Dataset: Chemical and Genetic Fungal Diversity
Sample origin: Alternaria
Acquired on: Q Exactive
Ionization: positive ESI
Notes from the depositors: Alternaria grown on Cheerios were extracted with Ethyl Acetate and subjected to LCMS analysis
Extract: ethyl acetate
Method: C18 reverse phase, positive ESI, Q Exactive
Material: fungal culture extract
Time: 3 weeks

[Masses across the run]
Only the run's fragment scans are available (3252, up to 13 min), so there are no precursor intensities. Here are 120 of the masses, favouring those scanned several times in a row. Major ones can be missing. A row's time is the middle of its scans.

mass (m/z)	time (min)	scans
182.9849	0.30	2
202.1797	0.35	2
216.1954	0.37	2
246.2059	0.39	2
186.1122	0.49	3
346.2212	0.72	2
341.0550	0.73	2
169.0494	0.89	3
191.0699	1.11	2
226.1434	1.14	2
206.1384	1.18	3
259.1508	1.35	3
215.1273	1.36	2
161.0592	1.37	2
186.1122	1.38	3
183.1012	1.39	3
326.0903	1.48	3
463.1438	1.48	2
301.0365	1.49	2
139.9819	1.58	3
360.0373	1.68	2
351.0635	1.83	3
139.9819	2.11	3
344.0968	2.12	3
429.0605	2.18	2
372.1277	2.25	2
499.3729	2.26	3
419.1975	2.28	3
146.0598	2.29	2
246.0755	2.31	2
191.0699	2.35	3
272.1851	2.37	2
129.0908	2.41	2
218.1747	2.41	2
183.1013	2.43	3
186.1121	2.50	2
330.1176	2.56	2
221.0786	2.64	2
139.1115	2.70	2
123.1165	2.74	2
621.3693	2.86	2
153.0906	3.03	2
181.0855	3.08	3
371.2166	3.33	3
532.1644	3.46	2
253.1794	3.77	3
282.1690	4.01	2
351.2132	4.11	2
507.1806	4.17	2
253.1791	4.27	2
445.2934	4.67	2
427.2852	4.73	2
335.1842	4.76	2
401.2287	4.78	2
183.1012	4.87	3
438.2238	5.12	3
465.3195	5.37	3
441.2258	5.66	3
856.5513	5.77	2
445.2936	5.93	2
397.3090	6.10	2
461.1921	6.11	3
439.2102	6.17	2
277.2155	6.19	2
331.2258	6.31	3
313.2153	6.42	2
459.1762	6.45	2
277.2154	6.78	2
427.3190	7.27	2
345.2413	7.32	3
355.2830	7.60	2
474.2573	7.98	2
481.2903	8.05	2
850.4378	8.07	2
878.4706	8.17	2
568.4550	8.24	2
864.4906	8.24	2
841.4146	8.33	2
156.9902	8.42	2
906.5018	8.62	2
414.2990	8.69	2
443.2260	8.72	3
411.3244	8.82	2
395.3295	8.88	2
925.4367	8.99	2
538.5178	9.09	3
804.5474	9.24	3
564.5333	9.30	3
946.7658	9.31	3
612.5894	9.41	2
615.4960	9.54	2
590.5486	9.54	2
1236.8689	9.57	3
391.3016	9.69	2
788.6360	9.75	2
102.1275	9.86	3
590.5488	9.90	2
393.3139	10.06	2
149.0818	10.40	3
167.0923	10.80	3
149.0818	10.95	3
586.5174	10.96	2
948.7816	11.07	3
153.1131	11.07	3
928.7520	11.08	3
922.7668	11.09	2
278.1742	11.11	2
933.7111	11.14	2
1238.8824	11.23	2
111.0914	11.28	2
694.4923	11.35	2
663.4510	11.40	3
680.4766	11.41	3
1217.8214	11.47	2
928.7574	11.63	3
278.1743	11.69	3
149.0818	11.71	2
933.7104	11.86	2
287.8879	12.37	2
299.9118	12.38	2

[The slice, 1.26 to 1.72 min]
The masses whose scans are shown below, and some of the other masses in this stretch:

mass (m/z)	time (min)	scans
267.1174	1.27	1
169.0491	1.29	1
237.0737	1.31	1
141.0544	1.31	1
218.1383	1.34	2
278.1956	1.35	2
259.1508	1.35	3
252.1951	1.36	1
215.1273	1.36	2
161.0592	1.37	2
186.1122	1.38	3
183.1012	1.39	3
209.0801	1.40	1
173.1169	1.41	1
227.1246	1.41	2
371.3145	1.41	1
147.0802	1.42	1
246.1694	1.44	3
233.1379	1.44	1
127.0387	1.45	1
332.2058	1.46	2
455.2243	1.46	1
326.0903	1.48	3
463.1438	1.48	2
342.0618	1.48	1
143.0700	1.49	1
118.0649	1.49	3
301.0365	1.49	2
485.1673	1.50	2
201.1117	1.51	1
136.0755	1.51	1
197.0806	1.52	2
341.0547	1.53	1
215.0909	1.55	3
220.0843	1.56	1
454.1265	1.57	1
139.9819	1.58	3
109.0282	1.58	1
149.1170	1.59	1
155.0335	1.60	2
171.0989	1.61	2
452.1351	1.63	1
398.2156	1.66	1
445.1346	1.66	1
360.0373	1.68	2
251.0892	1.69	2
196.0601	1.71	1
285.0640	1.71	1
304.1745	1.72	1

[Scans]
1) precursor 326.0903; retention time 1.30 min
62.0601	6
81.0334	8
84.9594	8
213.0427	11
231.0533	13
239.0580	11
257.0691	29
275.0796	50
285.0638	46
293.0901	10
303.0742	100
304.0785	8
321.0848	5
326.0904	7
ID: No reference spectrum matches. No confident formula. Low-mass fragments fit 81.0334 C5H5O+, 62.0601 C2H8NO+.

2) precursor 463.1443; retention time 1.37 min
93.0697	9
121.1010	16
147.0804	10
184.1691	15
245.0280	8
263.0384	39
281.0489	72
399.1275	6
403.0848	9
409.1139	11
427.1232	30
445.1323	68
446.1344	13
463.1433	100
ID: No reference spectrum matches. No confident formula. Precursor loses 2 H2O to 427.1232, 3 H2O to 409.1139. Low-mass fragments fit 93.0697 C7H9+.

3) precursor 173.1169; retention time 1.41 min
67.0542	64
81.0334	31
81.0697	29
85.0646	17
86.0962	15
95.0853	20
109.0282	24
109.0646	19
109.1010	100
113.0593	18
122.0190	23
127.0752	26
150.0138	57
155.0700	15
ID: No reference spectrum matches. No confident formula. Precursor loses C2H6O to 127.0752, CH2O2 + H2O to 109.1010. Low-mass fragments fit 127.0752 C7H11O2+, 113.0593 C6H9O2+, 109.1010 C8H13+, 95.0853 C7H11+, 85.0646 C5H9O+, 81.0697 C6H9+, 67.0542 C5H7+.

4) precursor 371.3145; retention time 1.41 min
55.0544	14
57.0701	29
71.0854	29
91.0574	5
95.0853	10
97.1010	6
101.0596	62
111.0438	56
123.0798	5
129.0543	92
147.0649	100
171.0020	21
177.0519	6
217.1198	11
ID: Level 3: C22H42O4 | [M+H]+ | Di(2-ethylhexyl) adipate or isomer | CCCCC(CC)COC(=O)CCCCC(=O)OCC(CC)CCCC.
Fragment ions: 55.0544 = C4H7+ | 57.0701 = C4H9+ | 71.0854 = C5H11+ | 101.0596 = C5H9O2+ | 111.0438 = C6H7O2+ | 129.0543 = C6H9O3+ | 147.0649 = C6H11O4+

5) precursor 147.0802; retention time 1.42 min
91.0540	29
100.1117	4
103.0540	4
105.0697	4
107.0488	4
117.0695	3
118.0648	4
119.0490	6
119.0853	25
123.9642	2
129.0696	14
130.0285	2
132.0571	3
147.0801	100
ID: Composition C10H11O+; not identified further.
Fragment ions: 91.0540 = C7H7+ | 103.0540 = C8H7+ | 105.0697 = C8H9+ | 107.0488 = C7H7O+ | 117.0695 = C9H9+ | 119.0490 = C8H7O+ | 119.0853 = C9H11+ | 129.0696 = C10H9+ | 147.0801 = C10H11O+ precursor

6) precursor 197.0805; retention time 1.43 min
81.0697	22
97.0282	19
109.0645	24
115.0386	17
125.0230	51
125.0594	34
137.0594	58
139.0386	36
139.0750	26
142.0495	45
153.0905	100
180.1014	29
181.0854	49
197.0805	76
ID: Composition C10H13O4+; not identified further.
Fragment ions: 81.0697 = C6H9+ | 97.0282 = C5H5O2+ | 109.0645 = C7H9O+ | 115.0386 = C5H7O3+ | 125.0230 = C6H5O3+ | 125.0594 = C7H9O2+ | 137.0594 = C8H9O2+ | 139.0386 = C7H7O3+ | 139.0750 = C8H11O2+ | 153.0905 = C9H13O2+ | 197.0805 = C10H13O4+ precursor

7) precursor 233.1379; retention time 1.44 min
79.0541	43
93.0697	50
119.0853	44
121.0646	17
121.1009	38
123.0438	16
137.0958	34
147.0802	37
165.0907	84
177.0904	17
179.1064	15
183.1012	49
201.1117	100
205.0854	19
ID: Likely formula C11H20O5 ([M+H]+, ion C11H21O5+).
Fragment ions: 79.0541 = C6H7+ | 93.0697 = C7H9+ | 119.0853 = C9H11+ | 121.0646 = C8H9O+ | 123.0438 = C7H7O2+ | 137.0958 = C9H13O+ | 147.0802 = C10H11O+ | 165.0907 = C10H13O2+ | 179.1064 = C11H15O2+ | 183.1012 = C10H15O3+ | 201.1117 = C10H17O4+

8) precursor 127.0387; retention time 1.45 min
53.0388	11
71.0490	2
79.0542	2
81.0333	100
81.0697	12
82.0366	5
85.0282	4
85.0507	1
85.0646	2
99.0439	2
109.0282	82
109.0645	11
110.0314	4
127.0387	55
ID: Composition C6H7O3+; not identified further.
Fragment ions: 53.0388 = C4H5+ | 81.0333 = C5H5O+ | 109.0282 = C6H5O2+ | 127.0387 = C6H7O3+ precursor

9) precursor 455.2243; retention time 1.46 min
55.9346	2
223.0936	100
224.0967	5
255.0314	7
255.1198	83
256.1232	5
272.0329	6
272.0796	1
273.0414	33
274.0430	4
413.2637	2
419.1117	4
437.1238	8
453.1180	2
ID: Best ion formula, uncertain: C21H36NaO9+.
Fragment ions: 223.0936 = C10H16NaO4+ | 255.1198 = C11H20NaO5+

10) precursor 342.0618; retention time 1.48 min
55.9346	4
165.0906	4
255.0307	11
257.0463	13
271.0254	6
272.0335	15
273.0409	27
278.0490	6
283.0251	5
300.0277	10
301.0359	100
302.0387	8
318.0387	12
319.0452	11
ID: Reads as iron adduct ion (FeC13H20NO6+).

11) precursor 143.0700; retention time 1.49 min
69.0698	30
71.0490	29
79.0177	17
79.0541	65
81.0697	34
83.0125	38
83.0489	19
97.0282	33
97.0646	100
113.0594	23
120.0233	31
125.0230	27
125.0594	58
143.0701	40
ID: Composition C7H11O3+; not identified further.
Fragment ions: 69.0698 = C5H9+ | 71.0490 = C4H7O+ | 79.0177 = C5H3O+ | 79.0541 = C6H7+ | 81.0697 = C6H9+ | 83.0125 = C4H3O2+ | 83.0489 = C5H7O+ | 97.0282 = C5H5O2+ | 97.0646 = C6H9O+ | 113.0594 = C6H9O2+ | 125.0594 = C7H9O2+ | 143.0701 = C7H11O3+ precursor

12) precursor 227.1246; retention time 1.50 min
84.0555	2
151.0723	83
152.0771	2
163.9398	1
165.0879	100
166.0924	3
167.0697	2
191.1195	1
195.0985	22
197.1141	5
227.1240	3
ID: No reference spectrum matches. Candidate ion formulas, none certain: C10H20NaO4+ 0.08. Precursor loses CH4O to 195.0985.

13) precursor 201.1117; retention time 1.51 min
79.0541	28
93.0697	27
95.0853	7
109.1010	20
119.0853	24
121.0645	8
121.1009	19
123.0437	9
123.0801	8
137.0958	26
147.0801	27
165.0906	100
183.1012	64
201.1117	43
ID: Likely formula C10H16O4 ([M+H]+, ion C10H17O4+).
Fragment ions: 79.0541 = C6H7+ | 93.0697 = C7H9+ | 95.0853 = C7H11+ | 109.1010 = C8H13+ | 119.0853 = C9H11+ | 121.0645 = C8H9O+ | 123.0437 = C7H7O2+ | 123.0801 = C8H11O+ | 137.0958 = C9H13O+ | 147.0801 = C10H11O+ | 165.0906 = C10H13O2+ | 183.1012 = C10H15O3+ | 201.1117 = C10H17O4+ precursor

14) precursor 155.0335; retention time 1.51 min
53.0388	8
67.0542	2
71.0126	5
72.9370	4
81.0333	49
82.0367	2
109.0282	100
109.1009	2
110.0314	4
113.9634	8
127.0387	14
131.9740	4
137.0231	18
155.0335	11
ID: Composition C7H7O4+; not identified further.
Fragment ions: 53.0388 = C4H5+ | 71.0126 = C3H3O2+ | 81.0333 = C5H5O+ | 109.0282 = C6H5O2+ | 127.0387 = C6H7O3+ | 137.0231 = C7H5O3+ | 155.0335 = C7H7O4+ precursor

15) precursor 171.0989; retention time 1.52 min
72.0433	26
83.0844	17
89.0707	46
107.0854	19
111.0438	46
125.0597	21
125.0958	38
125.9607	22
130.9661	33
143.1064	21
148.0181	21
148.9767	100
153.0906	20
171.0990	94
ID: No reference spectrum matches. No confident formula. Low-mass fragments fit 125.0597 C7H9O2+, 111.0438 C6H7O2+.

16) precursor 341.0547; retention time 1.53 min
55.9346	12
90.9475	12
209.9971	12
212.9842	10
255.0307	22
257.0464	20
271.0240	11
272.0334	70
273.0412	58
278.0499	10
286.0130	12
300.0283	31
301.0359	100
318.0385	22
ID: Reads as iron adduct ion (FeC13H19NO6+).

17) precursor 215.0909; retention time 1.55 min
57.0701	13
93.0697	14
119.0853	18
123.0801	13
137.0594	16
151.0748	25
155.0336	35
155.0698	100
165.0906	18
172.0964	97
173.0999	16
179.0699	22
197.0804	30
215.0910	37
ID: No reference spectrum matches. No confident formula. Precursor loses H2O to 197.0804, 2 H2O to 179.0699, C2H4O2 to 155.0698, CH2O2 + H2O to 151.0748. Low-mass fragments fit 155.0698 C8H11O3+, 155.0336 C7H7O4+, 123.0801 C8H11O+, 93.0697 C7H9+, 57.0701 C4H9+.

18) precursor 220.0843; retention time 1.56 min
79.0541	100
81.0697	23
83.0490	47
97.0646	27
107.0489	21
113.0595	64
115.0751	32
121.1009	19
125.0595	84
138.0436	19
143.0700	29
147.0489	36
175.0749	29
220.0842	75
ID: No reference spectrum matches. No confident formula. Low-mass fragments fit 143.0700 C7H11O3+, 125.0595 C7H9O2+, 115.0751 C6H11O2+, 113.0595 C6H9O2+, 97.0646 C6H9O+, 83.0490 C5H7O+, 81.0697 C6H9+, 79.0541 C6H7+.

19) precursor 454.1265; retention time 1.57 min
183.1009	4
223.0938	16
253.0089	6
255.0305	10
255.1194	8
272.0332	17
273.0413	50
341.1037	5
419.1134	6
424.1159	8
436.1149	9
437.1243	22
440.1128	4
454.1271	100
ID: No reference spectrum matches. Candidate ion formulas, none certain: C19H24N3O8S+ 0.83. The first would be C19H23N3O8S as [M+H]+. Under C19H24N3O8S+: peaks explained: 440.1128 C18H22N3O8S+, 436.1149 C19H22N3O7S+, 424.1159 C18H22N3O7S+, 341.1037 C16H21O6S+, 255.1194 C17H19S+, 253.0089 C9H5N2O7+, 183.1009 C10H15O3+. Precursor loses H2O to 436.1149, CH2O to 424.1159.

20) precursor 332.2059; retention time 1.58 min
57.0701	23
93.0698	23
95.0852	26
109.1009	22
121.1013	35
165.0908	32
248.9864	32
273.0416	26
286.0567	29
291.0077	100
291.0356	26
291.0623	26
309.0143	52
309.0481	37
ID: Best ion formula, uncertain: C16H30NO6+. This scan alone may not settle the call. Some main peaks are unassigned, so the spectrum may be mixed.

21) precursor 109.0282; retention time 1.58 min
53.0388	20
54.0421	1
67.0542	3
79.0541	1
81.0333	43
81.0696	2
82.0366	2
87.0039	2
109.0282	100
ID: Composition C6H5O2+; not identified further.
Fragment ions: 53.0388 = C4H5+ | 81.0333 = C5H5O+ | 109.0282 = C6H5O2+ precursor
Structure candidates, most likely first: 1,4-benzoquinone, O=C1C=CC(=O)C=C1 as [M+H]+ (0.27) | 5-Hydroxymethyl-2-furancarboxaldehyde, O=Cc1ccc(CO)o1 as [M+H-H2O]+ (0.10) | 1,2-Benzoquinone, O=C1C=CC=CC1=O as [M+H]+ (0.06) | none of these (0.57)

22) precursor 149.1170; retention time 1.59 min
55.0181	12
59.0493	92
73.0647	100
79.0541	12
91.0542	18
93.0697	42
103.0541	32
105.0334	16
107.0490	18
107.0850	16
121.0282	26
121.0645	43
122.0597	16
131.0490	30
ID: Likely formula C7H16O3 ([M+H]+, ion C7H17O3+).

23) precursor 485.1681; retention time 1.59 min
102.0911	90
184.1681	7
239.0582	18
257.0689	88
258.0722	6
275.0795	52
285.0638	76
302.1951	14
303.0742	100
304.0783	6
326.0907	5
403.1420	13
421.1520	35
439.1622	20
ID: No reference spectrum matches. Candidate ion formulas, none certain: C20H29N4O8S+ 0.19. Precursor loses CH2O2 to 439.1622, CH2O2 + H2O to 421.1520. Low-mass fragments fit 102.0911 C5H12NO+.

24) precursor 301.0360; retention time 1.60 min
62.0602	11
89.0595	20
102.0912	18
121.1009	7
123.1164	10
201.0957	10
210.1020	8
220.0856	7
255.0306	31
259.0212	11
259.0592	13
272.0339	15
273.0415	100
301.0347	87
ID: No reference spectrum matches. No confident formula. Precursor loses CO to 273.0415, CH2O2 to 255.0306. Low-mass fragments fit 89.0595 C4H9O2+, 62.0602 C2H8NO+. Possible markers: 89.0595 (polyethylene glycol unit).

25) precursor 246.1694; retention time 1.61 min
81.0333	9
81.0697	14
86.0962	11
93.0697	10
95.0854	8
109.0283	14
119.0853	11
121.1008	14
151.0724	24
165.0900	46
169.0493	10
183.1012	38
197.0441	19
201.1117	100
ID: Likely formula C12H20O4 ([M+NH4]+, ion C12H24NO4+).
Fragment ions: 81.0333 = C5H5O+ | 81.0697 = C6H9+ | 93.0697 = C7H9+ | 95.0854 = C7H11+ | 109.0283 = C6H5O2+ | 119.0853 = C9H11+ | 165.0900 = C10H13O2+ | 183.1012 = C10H15O3+ | 201.1117 = C10H17O4+

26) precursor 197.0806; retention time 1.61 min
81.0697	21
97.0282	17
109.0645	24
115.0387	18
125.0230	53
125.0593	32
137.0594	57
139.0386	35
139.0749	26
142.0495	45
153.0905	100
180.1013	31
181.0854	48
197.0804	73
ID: Composition C10H13O4+; not identified further.
Fragment ions: 81.0697 = C6H9+ | 97.0282 = C5H5O2+ | 109.0645 = C7H9O+ | 115.0387 = C5H7O3+ | 125.0230 = C6H5O3+ | 125.0593 = C7H9O2+ | 137.0594 = C8H9O2+ | 139.0386 = C7H7O3+ | 139.0749 = C8H11O2+ | 153.0905 = C9H13O2+ | 197.0804 = C10H13O4+ precursor

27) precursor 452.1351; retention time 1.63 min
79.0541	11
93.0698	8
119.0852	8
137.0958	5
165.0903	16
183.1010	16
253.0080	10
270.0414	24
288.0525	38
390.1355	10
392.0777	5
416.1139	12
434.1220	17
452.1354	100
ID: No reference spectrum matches. No confident formula. Precursor loses 2 H2O to 416.1139. Low-mass fragments fit 137.0958 C9H13O+, 119.0852 C9H11+, 93.0698 C7H9+, 79.0541 C6H7+.

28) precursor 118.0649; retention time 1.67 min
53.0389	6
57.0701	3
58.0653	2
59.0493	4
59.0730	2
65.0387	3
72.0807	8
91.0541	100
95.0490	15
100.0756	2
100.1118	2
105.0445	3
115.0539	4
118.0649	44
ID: Composition C8H8N+; not identified further.
Fragment ions: 53.0389 = C4H5+ | 91.0541 = C7H7+ | 118.0649 = C8H8N+ precursor

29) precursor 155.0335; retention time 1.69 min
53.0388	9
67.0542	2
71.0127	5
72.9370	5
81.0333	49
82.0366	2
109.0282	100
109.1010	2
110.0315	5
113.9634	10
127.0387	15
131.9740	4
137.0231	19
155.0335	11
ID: Composition C7H7O4+; not identified further.
Fragment ions: 53.0388 = C4H5+ | 71.0127 = C3H3O2+ | 81.0333 = C5H5O+ | 109.0282 = C6H5O2+ | 127.0387 = C6H7O3+ | 137.0231 = C7H5O3+ | 155.0335 = C7H7O4+ precursor

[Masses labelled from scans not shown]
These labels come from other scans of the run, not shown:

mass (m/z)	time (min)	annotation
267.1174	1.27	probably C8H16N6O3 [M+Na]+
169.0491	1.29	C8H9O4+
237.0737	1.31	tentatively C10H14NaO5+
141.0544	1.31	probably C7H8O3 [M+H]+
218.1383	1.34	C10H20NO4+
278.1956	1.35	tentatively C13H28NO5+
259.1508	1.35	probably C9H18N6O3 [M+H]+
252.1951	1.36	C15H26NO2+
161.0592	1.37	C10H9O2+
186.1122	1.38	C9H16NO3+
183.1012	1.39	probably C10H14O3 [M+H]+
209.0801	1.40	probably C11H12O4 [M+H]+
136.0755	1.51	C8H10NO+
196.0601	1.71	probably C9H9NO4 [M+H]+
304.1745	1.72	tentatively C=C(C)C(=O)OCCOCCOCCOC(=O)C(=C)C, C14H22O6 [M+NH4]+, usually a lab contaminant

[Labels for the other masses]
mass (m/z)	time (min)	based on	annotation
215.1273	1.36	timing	probably [M+H-H2O]+ of the molecule that gives 233.1379 (C11H20O5)
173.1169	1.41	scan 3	unassigned
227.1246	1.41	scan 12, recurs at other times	unassigned (perhaps background, or a peak's tail)
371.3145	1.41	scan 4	tentatively Di(2-ethylhexyl) adipate or an isomer, C22H42O4 [M+H]+, usually a lab contaminant
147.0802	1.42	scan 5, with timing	probably [M+H-2H2O]+ of the molecule that gives 183.1012 (C10H14O3)
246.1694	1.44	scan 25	probably C12H20O4 [M+NH4]+
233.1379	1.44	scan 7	probably C11H20O5 [M+H]+
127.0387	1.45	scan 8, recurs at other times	C6H7O3+ (perhaps background, or a peak's tail)
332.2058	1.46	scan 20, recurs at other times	tentatively C16H30NO6+ (the spectrum may be mixed) (perhaps background, or a peak's tail)
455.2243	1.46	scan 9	tentatively C21H36NaO9+
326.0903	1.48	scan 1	unassigned
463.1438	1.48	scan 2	unassigned
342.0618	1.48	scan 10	probably an iron adduct ion
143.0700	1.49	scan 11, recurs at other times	C7H11O3+ (perhaps background, or a peak's tail)
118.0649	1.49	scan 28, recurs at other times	C8H8N+ (perhaps background, or a peak's tail)
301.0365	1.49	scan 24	unassigned
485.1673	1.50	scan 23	unassigned
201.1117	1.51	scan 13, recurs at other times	probably C10H16O4 [M+H]+ (perhaps background, or a peak's tail)
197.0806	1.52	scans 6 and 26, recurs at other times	C10H13O4+ (perhaps background, or a peak's tail)
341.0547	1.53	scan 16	probably an iron adduct ion
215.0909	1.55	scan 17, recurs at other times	unassigned (perhaps background, or a peak's tail)
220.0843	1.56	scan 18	unassigned
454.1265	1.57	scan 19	unassigned
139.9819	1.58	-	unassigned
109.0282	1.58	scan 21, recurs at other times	C6H5O2+ (perhaps background, or a peak's tail)
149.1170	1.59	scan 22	probably C7H16O3 [M+H]+
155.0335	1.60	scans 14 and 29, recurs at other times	C7H7O4+ (perhaps background, or a peak's tail)
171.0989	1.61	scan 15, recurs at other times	unassigned (perhaps background, or a peak's tail)
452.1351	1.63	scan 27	unassigned
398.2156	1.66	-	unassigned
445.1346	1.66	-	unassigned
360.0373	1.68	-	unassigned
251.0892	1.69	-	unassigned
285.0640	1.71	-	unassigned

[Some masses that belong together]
- At 1.39 min, 2 masses probably come from one molecule, C10H14O3: 183.1012 [M+H]+ and 147.0802 [M+H-2H2O]+.
- At 1.44 min, 2 masses probably come from one molecule, C11H20O5: 233.1379 [M+H]+ and 215.1273 [M+H-H2O]+.